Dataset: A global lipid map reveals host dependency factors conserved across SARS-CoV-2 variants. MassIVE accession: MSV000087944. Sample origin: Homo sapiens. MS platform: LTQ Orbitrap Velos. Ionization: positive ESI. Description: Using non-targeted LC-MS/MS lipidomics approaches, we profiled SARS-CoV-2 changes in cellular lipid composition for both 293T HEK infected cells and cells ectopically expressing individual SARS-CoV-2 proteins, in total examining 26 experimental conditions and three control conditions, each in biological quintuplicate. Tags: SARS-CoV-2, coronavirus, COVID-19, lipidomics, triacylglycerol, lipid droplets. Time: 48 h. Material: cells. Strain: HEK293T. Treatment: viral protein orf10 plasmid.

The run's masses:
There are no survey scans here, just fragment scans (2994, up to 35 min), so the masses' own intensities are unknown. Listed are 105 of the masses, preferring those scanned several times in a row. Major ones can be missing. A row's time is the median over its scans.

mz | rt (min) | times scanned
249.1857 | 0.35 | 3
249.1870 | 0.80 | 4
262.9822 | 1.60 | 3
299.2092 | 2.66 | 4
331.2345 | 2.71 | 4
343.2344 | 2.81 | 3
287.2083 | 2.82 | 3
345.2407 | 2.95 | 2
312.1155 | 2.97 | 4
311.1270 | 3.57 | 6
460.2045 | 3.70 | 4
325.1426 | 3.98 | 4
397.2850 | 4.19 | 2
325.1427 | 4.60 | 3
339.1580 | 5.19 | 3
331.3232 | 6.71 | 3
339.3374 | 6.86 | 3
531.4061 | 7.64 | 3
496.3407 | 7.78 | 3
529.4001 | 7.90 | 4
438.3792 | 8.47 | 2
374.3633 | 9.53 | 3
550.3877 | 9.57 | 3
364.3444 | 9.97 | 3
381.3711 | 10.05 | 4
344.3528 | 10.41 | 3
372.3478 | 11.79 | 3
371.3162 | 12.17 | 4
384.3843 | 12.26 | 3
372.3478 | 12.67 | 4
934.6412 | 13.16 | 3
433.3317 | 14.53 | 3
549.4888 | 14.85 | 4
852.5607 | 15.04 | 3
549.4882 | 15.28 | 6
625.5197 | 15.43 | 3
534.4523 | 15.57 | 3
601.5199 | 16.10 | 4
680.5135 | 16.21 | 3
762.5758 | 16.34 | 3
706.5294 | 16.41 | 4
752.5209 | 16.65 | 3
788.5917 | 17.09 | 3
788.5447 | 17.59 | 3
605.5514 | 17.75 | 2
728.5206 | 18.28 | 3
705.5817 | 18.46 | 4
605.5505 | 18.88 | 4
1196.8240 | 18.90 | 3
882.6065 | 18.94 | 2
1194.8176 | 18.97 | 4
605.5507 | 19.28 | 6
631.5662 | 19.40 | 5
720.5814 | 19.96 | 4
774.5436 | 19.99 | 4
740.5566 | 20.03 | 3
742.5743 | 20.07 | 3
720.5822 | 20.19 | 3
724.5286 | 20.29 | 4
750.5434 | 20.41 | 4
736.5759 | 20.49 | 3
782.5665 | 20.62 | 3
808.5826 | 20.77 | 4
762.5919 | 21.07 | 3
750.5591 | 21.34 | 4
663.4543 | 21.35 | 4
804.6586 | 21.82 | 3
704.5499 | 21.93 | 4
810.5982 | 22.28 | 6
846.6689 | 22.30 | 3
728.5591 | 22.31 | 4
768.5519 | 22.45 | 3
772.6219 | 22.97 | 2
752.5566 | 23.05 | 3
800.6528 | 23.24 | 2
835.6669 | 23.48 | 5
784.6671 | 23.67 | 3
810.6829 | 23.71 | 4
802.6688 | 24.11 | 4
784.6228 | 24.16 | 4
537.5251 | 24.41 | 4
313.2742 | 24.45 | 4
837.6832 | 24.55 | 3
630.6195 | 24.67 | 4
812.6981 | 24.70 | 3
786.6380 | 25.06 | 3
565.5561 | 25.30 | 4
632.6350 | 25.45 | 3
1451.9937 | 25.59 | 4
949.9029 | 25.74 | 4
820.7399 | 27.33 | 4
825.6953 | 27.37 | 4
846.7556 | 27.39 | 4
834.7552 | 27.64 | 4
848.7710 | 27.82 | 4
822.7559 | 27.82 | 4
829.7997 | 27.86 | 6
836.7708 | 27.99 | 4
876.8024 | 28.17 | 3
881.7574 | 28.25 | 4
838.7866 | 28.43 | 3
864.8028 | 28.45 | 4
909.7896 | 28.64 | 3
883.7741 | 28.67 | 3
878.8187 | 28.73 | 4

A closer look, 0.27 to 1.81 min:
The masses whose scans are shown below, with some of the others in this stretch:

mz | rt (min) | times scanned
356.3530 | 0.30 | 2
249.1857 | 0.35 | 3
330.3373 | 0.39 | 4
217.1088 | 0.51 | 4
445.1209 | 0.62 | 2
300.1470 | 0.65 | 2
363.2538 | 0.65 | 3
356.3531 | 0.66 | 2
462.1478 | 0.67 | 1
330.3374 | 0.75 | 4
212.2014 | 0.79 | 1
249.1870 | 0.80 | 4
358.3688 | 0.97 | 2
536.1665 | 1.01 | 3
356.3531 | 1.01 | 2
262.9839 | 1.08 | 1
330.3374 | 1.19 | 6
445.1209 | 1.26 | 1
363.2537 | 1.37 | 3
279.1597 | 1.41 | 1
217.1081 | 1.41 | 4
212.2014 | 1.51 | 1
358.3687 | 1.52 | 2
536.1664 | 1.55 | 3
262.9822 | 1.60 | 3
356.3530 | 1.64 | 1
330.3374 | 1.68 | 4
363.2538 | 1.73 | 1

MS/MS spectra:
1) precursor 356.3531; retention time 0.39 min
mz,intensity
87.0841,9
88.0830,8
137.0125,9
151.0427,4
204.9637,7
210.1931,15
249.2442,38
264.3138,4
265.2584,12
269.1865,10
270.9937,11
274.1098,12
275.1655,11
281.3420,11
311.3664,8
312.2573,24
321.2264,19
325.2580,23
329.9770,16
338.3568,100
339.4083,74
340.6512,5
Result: Best ion formula, uncertain: C22H46NO2+. Much of the strong signal is not assigned to this ion.

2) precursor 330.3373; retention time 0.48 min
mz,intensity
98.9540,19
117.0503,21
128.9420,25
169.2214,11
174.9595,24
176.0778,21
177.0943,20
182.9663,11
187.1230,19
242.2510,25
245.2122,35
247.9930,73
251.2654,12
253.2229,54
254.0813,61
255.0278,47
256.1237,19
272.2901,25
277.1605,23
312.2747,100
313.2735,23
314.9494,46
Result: Best ion formula, uncertain: C20H44NO2+. Much of the strong signal is not assigned to this ion.

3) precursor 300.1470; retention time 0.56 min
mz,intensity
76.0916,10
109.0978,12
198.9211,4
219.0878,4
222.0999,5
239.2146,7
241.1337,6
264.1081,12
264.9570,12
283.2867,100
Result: Best ion formula, uncertain: C14H23ClN3O2+. A better scan would help confirm this. Much of the strong signal is not assigned to this ion.

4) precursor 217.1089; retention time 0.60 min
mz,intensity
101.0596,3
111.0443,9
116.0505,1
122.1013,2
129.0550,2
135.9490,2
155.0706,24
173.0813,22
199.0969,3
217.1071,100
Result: By mass alone: 173.0813 C8H13O4+, 155.0706 C8H11O3+, 129.0550 C6H9O3+, 111.0443 C6H7O2+, 101.0596 C5H9O2+.

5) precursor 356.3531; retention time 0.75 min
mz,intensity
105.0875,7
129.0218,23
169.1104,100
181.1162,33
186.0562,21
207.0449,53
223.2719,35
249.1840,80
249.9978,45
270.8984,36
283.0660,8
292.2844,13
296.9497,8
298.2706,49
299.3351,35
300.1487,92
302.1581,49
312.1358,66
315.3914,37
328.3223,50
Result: Mass differences fit C2H4 to 328.3223. Best ion formula, uncertain: C22H46NO2+. Much of the strong signal is not assigned to this ion.

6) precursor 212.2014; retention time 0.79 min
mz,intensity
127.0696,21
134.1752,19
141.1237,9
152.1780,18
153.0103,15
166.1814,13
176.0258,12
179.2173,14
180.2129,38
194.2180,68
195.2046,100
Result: Best ion formula, uncertain: C13H26NO+. A better scan would help confirm this. Much of the strong signal is not assigned to this ion.

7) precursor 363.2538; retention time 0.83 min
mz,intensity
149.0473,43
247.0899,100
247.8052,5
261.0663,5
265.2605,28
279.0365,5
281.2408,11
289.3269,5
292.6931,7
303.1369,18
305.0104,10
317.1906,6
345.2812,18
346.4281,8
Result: Best ion formula, uncertain: C22H35O4+. A better scan would help confirm this. Much of the strong signal is not assigned to this ion.

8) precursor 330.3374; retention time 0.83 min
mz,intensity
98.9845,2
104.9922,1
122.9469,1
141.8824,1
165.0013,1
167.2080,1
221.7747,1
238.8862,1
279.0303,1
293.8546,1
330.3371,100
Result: Best ion formula, uncertain: C20H44NO2+.

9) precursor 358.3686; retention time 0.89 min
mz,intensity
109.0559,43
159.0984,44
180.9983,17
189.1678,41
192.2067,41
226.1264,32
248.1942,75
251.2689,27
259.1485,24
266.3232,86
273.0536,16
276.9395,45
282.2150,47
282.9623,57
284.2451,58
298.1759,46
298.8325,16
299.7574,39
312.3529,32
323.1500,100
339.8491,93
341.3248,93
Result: Best ion formula, uncertain: C22H48NO2+. Much of the strong signal is not assigned to this ion.

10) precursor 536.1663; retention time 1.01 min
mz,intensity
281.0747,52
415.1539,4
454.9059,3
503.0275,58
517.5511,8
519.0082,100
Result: Reads as siloxane background ion. A better scan would help confirm this. Confidence 0.93.

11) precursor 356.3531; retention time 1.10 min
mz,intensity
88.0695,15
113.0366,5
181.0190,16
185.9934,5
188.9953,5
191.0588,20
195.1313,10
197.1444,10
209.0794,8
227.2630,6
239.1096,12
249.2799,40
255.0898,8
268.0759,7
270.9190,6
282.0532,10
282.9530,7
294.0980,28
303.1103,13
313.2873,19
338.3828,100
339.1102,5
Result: Best ion formula, uncertain: C22H46NO2+. Much of the strong signal is not assigned to this ion.

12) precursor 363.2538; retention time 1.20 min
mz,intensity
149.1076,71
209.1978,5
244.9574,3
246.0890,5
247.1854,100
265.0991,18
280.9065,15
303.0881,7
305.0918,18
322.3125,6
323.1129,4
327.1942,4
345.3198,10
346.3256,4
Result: Best ion formula, uncertain: C22H35O4+. A better scan would help confirm this. Much of the strong signal is not assigned to this ion.

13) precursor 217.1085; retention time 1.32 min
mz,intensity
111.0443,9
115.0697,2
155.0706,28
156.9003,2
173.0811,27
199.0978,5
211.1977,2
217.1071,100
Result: Mass differences fit H2O to 199.0978. By mass alone: 173.0811 C8H13O4+, 155.0706 C8H11O3+, 111.0443 C6H7O2+.

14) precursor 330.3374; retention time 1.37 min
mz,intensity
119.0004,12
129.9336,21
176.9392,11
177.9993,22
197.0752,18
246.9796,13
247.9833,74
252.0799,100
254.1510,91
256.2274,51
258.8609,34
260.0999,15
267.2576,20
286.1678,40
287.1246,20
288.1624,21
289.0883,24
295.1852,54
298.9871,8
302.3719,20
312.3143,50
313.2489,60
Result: Best ion formula, uncertain: C20H44NO2+. Much of the strong signal is not assigned to this ion.

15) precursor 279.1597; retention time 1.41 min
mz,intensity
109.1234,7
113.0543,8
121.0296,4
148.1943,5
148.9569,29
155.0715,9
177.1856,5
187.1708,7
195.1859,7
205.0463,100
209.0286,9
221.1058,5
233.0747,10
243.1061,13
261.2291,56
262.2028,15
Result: Best ion formula, uncertain: C16H23O4+. A better scan would help confirm this. Much of the strong signal is not assigned to this ion.

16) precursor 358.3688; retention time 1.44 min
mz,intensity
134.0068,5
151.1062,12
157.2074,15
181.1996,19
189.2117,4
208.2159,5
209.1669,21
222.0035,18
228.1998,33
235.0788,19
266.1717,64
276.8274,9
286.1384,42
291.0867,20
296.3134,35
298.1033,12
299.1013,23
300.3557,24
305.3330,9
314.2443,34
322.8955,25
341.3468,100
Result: Best ion formula, uncertain: C22H48NO2+. A better scan would help confirm this. Much of the strong signal is not assigned to this ion.

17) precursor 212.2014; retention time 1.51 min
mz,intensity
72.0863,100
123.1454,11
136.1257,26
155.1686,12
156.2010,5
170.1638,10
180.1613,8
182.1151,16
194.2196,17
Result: Best ion formula, uncertain: C13H26NO+. A better scan would help confirm this. Much of the strong signal is not assigned to this ion.

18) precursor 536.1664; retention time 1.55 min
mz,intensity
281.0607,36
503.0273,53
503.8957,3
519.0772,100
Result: Reads as siloxane background ion. A better scan would help confirm this. Confidence 0.93.

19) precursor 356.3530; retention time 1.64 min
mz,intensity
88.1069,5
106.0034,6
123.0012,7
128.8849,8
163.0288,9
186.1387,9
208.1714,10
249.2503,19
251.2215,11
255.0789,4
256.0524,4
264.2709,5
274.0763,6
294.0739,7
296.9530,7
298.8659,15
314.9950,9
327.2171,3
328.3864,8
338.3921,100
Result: Best ion formula, uncertain: C22H46NO2+. Much of the strong signal is not assigned to this ion.

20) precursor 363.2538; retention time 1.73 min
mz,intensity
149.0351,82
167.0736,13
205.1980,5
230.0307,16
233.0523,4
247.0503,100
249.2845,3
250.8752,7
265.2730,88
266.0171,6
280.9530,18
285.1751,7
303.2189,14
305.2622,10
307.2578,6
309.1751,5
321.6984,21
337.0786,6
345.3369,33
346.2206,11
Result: Best ion formula, uncertain: C22H35O4+. A better scan would help confirm this. Much of the strong signal is not assigned to this ion.

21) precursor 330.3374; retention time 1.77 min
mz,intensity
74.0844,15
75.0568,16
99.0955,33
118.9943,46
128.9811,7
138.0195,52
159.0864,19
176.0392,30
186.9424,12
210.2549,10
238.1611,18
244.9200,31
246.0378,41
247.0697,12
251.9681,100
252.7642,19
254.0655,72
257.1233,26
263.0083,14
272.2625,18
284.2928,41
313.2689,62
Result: Best ion formula, uncertain: C20H44NO2+. Much of the strong signal is not assigned to this ion.

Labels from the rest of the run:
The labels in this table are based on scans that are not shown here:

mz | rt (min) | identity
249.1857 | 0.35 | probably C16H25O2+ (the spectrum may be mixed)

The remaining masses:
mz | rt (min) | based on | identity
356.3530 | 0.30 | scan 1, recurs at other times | tentatively C22H46NO2+ (the spectrum may be mixed) (perhaps background, or a peak's tail)
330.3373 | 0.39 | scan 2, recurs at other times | tentatively C20H44NO2+ (the spectrum may be mixed) (perhaps background, or a peak's tail)
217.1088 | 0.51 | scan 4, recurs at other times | unknown (perhaps background, or a peak's tail)
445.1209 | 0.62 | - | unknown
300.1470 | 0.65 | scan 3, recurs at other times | tentatively C14H23ClN3O2+ (the spectrum may be mixed) (perhaps background, or a peak's tail)
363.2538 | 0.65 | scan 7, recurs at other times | tentatively C22H35O4+ (the spectrum may be mixed) (perhaps background, or a peak's tail)
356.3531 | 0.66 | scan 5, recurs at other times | tentatively C22H46NO2+ (the spectrum may be mixed) (perhaps background, or a peak's tail)
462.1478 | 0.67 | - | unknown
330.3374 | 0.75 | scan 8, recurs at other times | tentatively C20H44NO2+ (perhaps background, or a peak's tail)
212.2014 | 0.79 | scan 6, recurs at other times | tentatively C13H26NO+ (the spectrum may be mixed) (perhaps background, or a peak's tail)
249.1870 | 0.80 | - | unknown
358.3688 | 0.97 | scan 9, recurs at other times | tentatively C22H48NO2+ (the spectrum may be mixed) (perhaps background, or a peak's tail)
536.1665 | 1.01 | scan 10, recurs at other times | probably a siloxane background ion (perhaps background, or a peak's tail)
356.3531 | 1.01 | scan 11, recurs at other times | tentatively C22H46NO2+ (the spectrum may be mixed) (perhaps background, or a peak's tail)
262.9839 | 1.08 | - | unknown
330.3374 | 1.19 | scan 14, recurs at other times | tentatively C20H44NO2+ (the spectrum may be mixed) (perhaps background, or a peak's tail)
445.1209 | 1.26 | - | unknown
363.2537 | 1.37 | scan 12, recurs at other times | tentatively C22H35O4+ (the spectrum may be mixed) (perhaps background, or a peak's tail)
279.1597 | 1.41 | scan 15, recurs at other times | tentatively C16H23O4+ (the spectrum may be mixed) (perhaps background, or a peak's tail)
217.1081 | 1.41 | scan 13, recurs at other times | unknown (perhaps background, or a peak's tail)
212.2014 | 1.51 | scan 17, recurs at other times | tentatively C13H26NO+ (the spectrum may be mixed) (perhaps background, or a peak's tail)
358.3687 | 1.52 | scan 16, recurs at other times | tentatively C22H48NO2+ (the spectrum may be mixed) (perhaps background, or a peak's tail)
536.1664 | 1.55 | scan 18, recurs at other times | probably a siloxane background ion (perhaps background, or a peak's tail)
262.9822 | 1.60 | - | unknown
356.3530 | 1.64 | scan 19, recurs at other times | tentatively C22H46NO2+ (the spectrum may be mixed) (perhaps background, or a peak's tail)
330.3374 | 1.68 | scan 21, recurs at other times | tentatively C20H44NO2+ (the spectrum may be mixed) (perhaps background, or a peak's tail)
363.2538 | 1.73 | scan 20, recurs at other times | tentatively C22H35O4+ (the spectrum may be mixed) (perhaps background, or a peak's tail)